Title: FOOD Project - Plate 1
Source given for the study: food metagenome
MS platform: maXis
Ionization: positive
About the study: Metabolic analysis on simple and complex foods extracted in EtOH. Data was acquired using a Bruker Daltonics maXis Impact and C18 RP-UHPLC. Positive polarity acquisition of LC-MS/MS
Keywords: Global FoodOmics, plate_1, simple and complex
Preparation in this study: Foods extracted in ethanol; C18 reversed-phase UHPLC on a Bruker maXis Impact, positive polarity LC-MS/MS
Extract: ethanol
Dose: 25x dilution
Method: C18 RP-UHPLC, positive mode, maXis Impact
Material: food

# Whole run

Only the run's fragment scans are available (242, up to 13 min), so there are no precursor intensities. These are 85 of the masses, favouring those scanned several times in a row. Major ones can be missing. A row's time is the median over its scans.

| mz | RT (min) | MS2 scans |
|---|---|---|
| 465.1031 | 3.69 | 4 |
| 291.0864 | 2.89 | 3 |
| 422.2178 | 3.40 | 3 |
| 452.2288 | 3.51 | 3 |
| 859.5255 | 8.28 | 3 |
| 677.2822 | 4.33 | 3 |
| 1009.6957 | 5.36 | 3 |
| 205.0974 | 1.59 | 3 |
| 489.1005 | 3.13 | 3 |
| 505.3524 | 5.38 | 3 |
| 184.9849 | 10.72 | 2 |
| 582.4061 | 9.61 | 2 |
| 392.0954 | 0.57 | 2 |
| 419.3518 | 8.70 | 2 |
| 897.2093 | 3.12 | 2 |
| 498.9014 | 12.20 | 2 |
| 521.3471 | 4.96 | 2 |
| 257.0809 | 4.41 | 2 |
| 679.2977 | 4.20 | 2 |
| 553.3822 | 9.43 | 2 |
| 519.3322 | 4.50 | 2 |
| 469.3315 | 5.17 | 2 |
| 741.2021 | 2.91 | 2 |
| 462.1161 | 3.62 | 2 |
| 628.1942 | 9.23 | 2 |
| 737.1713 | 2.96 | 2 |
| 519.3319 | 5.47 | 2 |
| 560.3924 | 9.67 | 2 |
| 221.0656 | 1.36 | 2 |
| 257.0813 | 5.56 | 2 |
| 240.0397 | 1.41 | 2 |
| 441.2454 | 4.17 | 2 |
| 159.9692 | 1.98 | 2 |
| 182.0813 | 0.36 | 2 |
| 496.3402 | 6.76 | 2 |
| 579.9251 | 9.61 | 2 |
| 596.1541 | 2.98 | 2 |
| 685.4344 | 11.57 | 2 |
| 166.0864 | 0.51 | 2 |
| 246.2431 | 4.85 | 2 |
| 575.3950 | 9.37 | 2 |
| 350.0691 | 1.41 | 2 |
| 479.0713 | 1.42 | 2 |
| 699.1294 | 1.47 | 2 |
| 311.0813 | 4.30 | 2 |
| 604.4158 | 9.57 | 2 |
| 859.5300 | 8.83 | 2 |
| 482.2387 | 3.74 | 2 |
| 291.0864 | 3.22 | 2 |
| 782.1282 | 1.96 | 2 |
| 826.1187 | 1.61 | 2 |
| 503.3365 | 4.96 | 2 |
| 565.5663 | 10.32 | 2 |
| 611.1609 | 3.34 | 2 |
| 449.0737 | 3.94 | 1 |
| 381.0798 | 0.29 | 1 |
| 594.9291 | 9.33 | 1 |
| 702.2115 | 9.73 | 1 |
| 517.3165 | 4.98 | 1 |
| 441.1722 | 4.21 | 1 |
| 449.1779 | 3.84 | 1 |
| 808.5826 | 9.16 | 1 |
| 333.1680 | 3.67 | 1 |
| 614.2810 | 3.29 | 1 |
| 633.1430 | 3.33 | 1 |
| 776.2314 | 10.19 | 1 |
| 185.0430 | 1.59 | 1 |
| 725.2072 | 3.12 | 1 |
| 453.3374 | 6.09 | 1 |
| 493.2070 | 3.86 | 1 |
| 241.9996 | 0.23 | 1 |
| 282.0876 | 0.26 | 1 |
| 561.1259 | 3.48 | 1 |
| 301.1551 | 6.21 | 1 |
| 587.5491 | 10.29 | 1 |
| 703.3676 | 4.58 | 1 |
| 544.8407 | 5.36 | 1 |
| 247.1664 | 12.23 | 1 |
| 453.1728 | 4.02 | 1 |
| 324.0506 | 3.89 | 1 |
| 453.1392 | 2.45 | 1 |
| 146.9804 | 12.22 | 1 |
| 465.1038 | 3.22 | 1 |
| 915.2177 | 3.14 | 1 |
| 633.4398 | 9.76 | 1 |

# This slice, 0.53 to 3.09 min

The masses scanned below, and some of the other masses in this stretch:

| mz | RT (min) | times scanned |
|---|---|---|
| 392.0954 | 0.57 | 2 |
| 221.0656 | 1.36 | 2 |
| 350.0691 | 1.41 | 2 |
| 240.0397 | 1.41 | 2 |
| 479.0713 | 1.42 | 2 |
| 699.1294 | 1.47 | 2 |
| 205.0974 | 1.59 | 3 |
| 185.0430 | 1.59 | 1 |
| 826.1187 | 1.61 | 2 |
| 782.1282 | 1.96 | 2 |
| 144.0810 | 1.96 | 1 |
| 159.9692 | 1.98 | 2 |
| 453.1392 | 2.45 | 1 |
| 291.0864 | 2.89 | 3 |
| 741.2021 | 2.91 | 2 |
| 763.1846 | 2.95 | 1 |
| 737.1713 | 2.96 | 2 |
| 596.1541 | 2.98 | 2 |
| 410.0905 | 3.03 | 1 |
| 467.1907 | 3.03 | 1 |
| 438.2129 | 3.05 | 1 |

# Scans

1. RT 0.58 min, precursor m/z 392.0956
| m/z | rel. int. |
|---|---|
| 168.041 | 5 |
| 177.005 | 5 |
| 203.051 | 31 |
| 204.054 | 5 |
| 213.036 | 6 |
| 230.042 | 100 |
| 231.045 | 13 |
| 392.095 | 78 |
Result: Likely formula C16H19NO9 ([M+Na]+, ion C16H19NNaO9+).
Annotated peaks:
168.041: C9H7NNaO+
230.042: C10H9NNaO4+
392.095: precursor
Ranked candidates for C16H19NO9 [M+Na]+:
O=C(O)CC1(OC2OC(CO)C(O)C(O)C2O)C(=O)Nc2ccccc21 (16%)
none of these (84%)

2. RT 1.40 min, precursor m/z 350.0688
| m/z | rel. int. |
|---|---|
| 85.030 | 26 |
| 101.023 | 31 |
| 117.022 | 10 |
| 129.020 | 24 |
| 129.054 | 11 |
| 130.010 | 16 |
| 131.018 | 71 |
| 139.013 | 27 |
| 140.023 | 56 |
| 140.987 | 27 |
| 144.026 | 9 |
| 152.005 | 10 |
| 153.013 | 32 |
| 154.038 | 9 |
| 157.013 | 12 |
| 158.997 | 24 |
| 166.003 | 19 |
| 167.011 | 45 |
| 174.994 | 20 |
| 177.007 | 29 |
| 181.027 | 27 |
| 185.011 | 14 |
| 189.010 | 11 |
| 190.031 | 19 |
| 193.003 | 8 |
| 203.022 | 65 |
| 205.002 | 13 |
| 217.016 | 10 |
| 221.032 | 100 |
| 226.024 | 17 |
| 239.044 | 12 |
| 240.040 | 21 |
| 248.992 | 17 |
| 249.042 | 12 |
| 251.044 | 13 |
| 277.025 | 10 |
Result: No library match. Formula: undetermined. Fragments with one fitting formula: 157.013 C6H5O5+, 129.054 C6H9O3+, 101.023 C4H5O3+.

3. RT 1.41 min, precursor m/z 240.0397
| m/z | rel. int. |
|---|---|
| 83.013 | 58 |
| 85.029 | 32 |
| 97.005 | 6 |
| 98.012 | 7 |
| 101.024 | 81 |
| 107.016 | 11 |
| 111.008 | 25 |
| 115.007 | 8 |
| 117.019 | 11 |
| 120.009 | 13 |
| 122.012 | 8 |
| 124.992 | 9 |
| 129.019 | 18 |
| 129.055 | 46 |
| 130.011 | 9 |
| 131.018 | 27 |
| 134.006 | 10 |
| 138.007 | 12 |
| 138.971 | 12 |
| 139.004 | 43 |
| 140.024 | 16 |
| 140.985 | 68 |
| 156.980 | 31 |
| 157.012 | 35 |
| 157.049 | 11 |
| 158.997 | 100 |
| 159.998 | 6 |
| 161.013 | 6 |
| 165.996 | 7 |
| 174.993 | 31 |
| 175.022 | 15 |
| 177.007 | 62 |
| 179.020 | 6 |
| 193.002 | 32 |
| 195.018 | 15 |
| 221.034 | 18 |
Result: Reads as calcium adduct ion (CaC5H14NO7+).

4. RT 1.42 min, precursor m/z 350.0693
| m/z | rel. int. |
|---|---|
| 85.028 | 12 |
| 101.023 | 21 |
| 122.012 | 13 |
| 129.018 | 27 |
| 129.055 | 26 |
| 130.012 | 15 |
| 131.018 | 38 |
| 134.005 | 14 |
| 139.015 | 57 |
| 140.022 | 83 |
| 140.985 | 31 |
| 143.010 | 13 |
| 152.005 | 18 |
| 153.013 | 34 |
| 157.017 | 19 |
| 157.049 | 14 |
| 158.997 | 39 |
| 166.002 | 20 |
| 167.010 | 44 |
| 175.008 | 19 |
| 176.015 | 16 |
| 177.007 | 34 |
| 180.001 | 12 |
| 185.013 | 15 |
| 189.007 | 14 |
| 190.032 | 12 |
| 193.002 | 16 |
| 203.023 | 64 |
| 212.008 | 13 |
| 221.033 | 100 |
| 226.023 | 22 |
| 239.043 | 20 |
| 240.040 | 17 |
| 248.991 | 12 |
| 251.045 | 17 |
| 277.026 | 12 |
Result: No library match. Formula: undetermined. Fragments with one fitting formula: 129.055 C6H9O3+, 129.018 C5H5O4+, 101.023 C4H5O3+, 85.028 C4H5O2+.

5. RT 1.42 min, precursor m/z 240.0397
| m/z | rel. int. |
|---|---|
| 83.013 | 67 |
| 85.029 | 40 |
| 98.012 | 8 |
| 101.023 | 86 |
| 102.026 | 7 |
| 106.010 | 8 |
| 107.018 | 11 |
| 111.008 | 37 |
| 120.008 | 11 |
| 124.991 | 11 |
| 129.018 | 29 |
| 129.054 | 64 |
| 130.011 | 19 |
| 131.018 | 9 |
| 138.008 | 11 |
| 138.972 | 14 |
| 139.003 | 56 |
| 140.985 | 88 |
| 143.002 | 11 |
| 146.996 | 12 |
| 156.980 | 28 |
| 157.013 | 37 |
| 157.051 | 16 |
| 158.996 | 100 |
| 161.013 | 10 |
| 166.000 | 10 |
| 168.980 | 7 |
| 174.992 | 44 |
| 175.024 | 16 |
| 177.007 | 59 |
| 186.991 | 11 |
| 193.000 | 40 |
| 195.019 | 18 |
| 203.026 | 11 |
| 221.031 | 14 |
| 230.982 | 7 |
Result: Reads as calcium adduct ion (CaC5H14NO7+).

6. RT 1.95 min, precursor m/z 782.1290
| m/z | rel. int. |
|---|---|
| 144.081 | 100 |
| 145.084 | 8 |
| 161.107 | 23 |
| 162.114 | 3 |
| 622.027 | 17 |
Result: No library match. Formula: undetermined. Fragments with one fitting formula: 161.107 C10H13N2+, 144.081 C10H10N+.

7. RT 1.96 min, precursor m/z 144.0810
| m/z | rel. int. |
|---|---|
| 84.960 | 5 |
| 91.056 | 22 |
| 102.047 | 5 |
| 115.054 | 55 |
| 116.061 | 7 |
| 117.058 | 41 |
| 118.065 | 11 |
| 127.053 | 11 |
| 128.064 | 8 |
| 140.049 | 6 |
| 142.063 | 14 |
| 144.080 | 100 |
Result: Ion formula C10H10N+; adduct and structure open. Class: Indoles and derivatives.
Annotated peaks:
115.054: C9H7+ (CH3N lost)
117.058: C8H7N+•
118.065: C8H8N+ (C2H2 lost)
144.080: precursor

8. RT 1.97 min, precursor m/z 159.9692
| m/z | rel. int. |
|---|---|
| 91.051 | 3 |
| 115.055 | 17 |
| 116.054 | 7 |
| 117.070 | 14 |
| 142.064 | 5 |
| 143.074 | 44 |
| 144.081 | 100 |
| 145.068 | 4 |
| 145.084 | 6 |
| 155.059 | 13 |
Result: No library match. Formula: undetermined.

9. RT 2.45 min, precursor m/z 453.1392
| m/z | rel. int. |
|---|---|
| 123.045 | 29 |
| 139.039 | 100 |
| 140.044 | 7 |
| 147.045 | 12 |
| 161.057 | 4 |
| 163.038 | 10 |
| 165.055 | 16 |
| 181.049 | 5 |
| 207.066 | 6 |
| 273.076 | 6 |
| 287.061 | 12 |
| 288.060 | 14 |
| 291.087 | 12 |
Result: Likely formula C21H24O11 ([M+H]+, ion C21H25O11+). Class: Flavonoids.
Annotated peaks:
123.045: C7H7O2+
139.039: C7H7O3+
147.045: C9H7O2+
163.038: C9H7O3+
165.055: C9H9O3+
181.049: C9H9O4+
207.066: C11H11O4+
273.076: C15H13O5+
287.061: C8H15O11+
291.087: C15H15O6+
Ranked candidates for C21H24O11 [M+H]+:
Catechin 7-O-glucopyranoside, OCC1OC(Oc2cc(O)c3c(c2)OC(c2ccc(O)c(O)c2)C(O)C3)C(O)C(O)C1O (50%)
Catechin-5-O-glucoside, OCC1OC(Oc2cc(O)cc3c2CC(O)C(c2ccc(O)c(O)c2)O3)C(O)C(O)C1O (17%)
Catechin 4'-O-glucopyranoside, OCC1OC(Oc2ccc(C3Oc4cc(O)cc(O)c4CC3O)cc2O)C(O)C(O)C1O (7%)
Catechin 3'-glucoside, OCC1OC(Oc2cc(C3Oc4cc(O)cc(O)c4CC3O)ccc2O)C(O)C(O)C1O (5%)
none of these (21%)

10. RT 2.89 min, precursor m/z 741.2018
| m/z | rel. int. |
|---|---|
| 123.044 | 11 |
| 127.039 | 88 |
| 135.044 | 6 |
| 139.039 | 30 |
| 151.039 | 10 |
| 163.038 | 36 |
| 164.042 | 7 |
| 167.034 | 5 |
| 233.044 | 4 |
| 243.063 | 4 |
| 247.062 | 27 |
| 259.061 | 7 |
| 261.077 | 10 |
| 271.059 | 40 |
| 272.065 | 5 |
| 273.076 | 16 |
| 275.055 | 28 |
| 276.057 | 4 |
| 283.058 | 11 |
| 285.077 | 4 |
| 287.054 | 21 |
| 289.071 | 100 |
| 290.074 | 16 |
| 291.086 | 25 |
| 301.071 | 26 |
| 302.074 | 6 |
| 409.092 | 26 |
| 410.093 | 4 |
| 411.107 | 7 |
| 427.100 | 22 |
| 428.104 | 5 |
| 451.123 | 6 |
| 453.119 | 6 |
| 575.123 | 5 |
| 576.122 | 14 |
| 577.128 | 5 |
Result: Likely formula C36H36O17 ([M+H]+, ion C36H37O17+). Class: Flavonoids.
Annotated peaks:
123.044: C7H7O2+
127.039: C6H7O3+
135.044: C8H7O2+
139.039: C7H7O3+
151.039: C8H7O3+
163.038: C9H7O3+
167.034: C8H7O4+
259.061: C14H11O5+
261.077: C14H13O5+
273.076: C15H13O5+
275.055: C14H11O6+
289.071: C15H13O6+
301.071: C16H13O6+
409.092: C22H17O8+
411.107: C22H19O8+
453.119: C24H21O9+
575.123: C23H27O17+
Ranked candidates for C36H36O17 [M+H]+:
7-O-Glucopyranosylcatechin-(4alpha->8)-catechin, OCC1OC(Oc2cc(O)c3c(c2)OC(c2ccc(O)c(O)c2)C(O)C3c2c(O)cc(O)c3c2OC(c2ccc(O)c(O)c2)C(O)C3)C(O)C(O)C1O (6%)
OCC1OC(OC2C(c3ccc(O)c(O)c3)Oc3cc(O)cc(O)c3C2c2c(O)cc(O)c3c2OC(c2ccc(O)c(O)c2)C(O)C3)C(O)C(O)C1O (5%)
none of these (89%)

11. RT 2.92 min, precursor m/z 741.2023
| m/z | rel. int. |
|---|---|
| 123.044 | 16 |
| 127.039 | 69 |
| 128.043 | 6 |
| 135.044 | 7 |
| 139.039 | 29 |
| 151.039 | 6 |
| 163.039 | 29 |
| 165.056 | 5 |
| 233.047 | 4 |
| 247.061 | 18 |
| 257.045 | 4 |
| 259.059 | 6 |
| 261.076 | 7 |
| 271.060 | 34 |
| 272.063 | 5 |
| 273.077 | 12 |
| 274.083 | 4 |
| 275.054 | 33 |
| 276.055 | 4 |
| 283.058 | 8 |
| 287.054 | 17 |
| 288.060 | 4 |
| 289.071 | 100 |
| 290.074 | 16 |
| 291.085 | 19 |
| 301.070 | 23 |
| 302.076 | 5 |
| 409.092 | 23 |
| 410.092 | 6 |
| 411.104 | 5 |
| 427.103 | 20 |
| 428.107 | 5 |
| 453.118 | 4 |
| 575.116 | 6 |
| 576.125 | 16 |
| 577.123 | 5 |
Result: Likely formula C36H36O17 ([M+H]+, ion C36H37O17+). Class: Flavonoids.
Annotated peaks:
123.044: C7H7O2+
127.039: C6H7O3+
135.044: C8H7O2+
139.039: C7H7O3+
151.039: C8H7O3+
163.039: C9H7O3+
247.061: C13H11O5+
257.045: C14H9O5+
261.076: C14H13O5+
271.060: C15H11O5+
273.077: C15H13O5+
289.071: C15H13O6+
301.070: C16H13O6+
409.092: C22H17O8+
427.103: C22H19O9+
Ranked candidates for C36H36O17 [M+H]+:
7-O-Glucopyranosylcatechin-(4alpha->8)-catechin, OCC1OC(Oc2cc(O)c3c(c2)OC(c2ccc(O)c(O)c2)C(O)C3c2c(O)cc(O)c3c2OC(c2ccc(O)c(O)c2)C(O)C3)C(O)C(O)C1O (6%)
OCC1OC(OC2C(c3ccc(O)c(O)c3)Oc3cc(O)cc(O)c3C2c2c(O)cc(O)c3c2OC(c2ccc(O)c(O)c2)C(O)C3)C(O)C(O)C1O (5%)
none of these (89%)

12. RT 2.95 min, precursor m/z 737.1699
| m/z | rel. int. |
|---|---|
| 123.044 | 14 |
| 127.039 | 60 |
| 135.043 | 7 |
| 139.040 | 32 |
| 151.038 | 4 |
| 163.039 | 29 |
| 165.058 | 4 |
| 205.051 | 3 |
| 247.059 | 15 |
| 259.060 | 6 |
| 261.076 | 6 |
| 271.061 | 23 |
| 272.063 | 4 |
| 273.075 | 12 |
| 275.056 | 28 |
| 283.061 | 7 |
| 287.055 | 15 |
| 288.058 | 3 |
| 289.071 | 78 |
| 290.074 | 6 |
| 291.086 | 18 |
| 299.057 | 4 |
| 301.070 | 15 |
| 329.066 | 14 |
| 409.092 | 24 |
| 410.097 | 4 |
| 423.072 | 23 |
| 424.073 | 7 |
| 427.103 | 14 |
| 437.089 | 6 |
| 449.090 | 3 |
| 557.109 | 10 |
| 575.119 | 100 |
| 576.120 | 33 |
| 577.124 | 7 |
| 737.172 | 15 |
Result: Tentative composition C36H33O17+.
Annotated peaks:
123.044: C7H7O2+
127.039: C6H7O3+
135.043: C8H7O2+
139.040: C7H7O3+
163.039: C9H7O3+
259.060: C14H11O5+
261.076: C14H13O5+
271.061: C15H11O5+
273.075: C15H13O5+
275.056: C14H11O6+
283.061: C16H11O5+
287.055: C15H11O6+
289.071: C15H13O6+
291.086: C15H15O6+
301.070: C16H13O6+
329.066: C17H13O7+
409.092: C22H17O8+
423.072: C22H15O9+
427.103: C22H19O9+
557.109: C30H21O11+
575.119: C30H23O12+
737.172: precursor

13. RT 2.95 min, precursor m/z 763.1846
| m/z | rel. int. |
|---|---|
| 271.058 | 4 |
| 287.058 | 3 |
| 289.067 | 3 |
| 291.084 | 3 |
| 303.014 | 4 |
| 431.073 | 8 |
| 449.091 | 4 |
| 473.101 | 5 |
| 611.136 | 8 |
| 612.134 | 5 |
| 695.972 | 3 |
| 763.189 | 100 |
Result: Appears at about the same time as scan 10, and the two masses fit one molecule, C36H36O17, as [M+H]+ there and [M+Na]+ here. So this ion is probably C36H36NaO17+.
Annotated peaks:
271.058: C13H12NaO5+
291.084: C13H16NaO6+
449.091: C15H22NaO14+
473.101: C28H18NaO6+
611.136: C28H28NaO14+
612.134: C26H28O17+•
763.189: precursor
Ranked candidates for C36H36O17 [M+Na]+:
8-Glucopyranosylprocyanidin B2, OCC1OC(c2c(O)cc(O)c3c2OC(c2ccc(O)c(O)c2)C(O)C3c2c(O)cc(O)c3c2OC(c2ccc(O)c(O)c2)C(O)C3)C(O)C(O)C1O (8%)
6-Glucopyranosylprocyanidin B1, OCC1OC(c2c(O)cc3c(c2O)C(c2c(O)cc(O)c4c2OC(c2ccc(O)c(O)c2)C(O)C4)C(O)C(c2ccc(O)c(O)c2)O3)C(O)C(O)C1O (3%)
none of these (89%)

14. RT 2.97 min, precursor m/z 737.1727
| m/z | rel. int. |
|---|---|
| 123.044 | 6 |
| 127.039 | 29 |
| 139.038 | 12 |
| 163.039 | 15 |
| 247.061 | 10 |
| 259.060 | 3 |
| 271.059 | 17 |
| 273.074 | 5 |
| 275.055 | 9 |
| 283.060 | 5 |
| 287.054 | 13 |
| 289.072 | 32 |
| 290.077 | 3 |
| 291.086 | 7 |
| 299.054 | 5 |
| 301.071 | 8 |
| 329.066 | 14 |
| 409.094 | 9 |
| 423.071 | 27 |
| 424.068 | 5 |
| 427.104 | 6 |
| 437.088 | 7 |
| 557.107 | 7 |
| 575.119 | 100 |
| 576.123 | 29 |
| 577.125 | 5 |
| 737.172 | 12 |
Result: Tentative composition C36H33O17+.
Annotated peaks:
123.044: C7H7O2+
127.039: C6H7O3+
139.038: C7H7O3+
163.039: C9H7O3+
247.061: C13H11O5+
275.055: C14H11O6+
283.060: C16H11O5+
289.072: C15H13O6+
291.086: C15H15O6+
301.071: C16H13O6+
329.066: C17H13O7+
423.071: C22H15O9+
427.104: C22H19O9+
437.088: C23H17O9+
557.107: C30H21O11+
575.119: C30H23O12+
737.172: precursor

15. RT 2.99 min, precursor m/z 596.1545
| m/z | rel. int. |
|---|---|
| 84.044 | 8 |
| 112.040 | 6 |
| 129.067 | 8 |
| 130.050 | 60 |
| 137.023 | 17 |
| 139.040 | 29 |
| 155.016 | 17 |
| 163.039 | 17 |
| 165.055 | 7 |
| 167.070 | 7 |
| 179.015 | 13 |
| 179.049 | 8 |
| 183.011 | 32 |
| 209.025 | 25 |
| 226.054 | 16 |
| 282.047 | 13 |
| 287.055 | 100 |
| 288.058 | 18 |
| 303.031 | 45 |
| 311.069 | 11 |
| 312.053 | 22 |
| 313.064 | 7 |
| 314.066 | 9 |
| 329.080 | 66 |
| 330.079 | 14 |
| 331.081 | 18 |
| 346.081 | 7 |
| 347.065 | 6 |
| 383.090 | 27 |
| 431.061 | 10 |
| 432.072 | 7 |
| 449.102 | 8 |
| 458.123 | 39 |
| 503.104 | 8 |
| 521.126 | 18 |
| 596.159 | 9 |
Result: Likely formula C25H29N3O12S ([M+H]+, ion C25H30N3O12S+). Class: Carboxylic acids and derivatives.
Annotated peaks:
84.044: C4H6NO+
112.040: C5H6NO2+
130.050: C5H8NO3+
137.023: C7H5O3+
139.040: C7H7O3+
155.016: C7H7O2S+
163.039: C9H7O3+
165.055: C9H9O3+
167.070: C9H11O3+
179.015: C7H5N3OS+•
183.011: C8H7O3S+
226.054: C10H12NO3S+
303.031: C6H11N2O12+
329.080: C13H17N2O6S+
330.079: C17H16NO4S+
346.081: C10H20NO10S+
347.065: C10H19O11S+
383.090: C22H13N3O4+•
431.061: C20H15O11+
449.102: C20H21N2O8S+
458.123: C18H24N3O9S+
596.159: precursor
Ranked candidates for C25H29N3O12S [M+H]+:
NC(CCC(=O)NC(CSc1cc(C2Oc3cc(O)cc(O)c3CC2O)cc(O)c1O)C(=O)NCC(=O)O)C(=O)O (in silico) (8%)
NC(CCC(=O)NC(CSc1c(C2Oc3cc(O)cc(O)c3CC2O)ccc(O)c1O)C(=O)NCC(=O)O)C(=O)O (in silico) (7%)
none of these (85%)

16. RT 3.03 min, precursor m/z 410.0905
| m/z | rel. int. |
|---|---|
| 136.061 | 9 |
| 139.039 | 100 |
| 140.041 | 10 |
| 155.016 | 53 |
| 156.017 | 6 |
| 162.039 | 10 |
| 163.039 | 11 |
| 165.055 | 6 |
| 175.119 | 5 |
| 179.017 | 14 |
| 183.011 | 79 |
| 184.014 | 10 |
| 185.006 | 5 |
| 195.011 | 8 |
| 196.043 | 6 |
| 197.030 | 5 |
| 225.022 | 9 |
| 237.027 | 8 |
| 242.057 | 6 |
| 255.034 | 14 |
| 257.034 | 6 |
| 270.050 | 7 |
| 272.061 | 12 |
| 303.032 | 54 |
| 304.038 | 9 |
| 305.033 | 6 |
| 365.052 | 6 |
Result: Ion formula C18H20NO8S+; adduct and structure open. Class: Flavonoids.
Annotated peaks:
136.061: C4H10NO4+
139.039: C7H7O3+
155.016: C7H7O2S+
162.039: C5H8NO5+
163.039: C9H7O3+
165.055: C9H9O3+
183.011: C8H7O3S+
195.011: C9H7O3S+
196.043: C9H10NO2S+
197.030: C5H9O8+
225.022: C10H9O4S+
257.034: C7H13O8S+
303.032: C15H11O5S+
305.033: C11H13O8S+

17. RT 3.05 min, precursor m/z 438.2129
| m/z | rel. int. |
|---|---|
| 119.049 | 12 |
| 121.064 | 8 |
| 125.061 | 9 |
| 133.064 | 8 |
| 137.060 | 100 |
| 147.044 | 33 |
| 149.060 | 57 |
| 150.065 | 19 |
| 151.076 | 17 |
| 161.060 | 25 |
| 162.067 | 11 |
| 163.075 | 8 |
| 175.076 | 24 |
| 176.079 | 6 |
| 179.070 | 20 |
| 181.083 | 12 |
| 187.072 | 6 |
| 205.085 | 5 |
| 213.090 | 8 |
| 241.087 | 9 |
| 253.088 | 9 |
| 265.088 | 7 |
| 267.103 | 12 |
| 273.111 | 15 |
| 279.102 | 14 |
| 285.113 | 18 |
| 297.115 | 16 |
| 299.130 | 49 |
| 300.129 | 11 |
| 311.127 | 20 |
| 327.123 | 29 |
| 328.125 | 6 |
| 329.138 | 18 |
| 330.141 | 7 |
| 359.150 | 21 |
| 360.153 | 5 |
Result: Likely formula C22H28O8 ([M+NH4]+, ion C22H32NO8+).
Annotated peaks:
119.049: C8H7O+
137.060: C8H9O2+
147.044: C9H7O2+
149.060: C9H9O2+
151.076: C9H11O2+
161.060: C10H9O2+
163.075: C10H11O2+
175.076: C11H11O2+
179.070: C10H11O3+
205.085: C12H13O3+
327.123: C19H19O5+
359.150: C20H23O6+

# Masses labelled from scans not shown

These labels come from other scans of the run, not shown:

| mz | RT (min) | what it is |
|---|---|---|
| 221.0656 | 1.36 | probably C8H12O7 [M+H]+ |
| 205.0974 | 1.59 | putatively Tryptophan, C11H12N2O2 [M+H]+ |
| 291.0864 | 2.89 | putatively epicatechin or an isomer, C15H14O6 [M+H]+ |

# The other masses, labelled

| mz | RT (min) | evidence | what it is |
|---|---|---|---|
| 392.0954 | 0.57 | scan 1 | probably C16H19NO9 [M+Na]+ |
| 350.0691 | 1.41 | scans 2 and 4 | unlabelled |
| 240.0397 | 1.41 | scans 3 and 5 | probably a calcium adduct ion |
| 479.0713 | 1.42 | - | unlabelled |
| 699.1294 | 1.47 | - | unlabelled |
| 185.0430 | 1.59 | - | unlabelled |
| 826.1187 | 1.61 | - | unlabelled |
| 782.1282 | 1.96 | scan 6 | unlabelled |
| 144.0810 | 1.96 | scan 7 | C10H10N+ |
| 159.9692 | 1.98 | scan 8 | unlabelled |
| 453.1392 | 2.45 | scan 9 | probably C21H24O11 [M+H]+ |
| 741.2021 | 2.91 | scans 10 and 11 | probably C36H36O17 [M+H]+ |
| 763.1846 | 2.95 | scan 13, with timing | probably [M+Na]+ of the molecule that gives 741.2021 (C36H36O17) |
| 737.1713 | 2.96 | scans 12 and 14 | tentatively C36H33O17+ |
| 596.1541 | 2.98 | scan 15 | probably C25H29N3O12S [M+H]+ |
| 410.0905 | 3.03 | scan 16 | C18H20NO8S+ |
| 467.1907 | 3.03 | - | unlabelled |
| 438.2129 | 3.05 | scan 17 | probably C22H28O8 [M+NH4]+ |

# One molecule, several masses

- At 2.91 min, 2 masses probably come from one molecule, C36H36O17: 741.2021 [M+H]+ and 763.1846 [M+Na]+.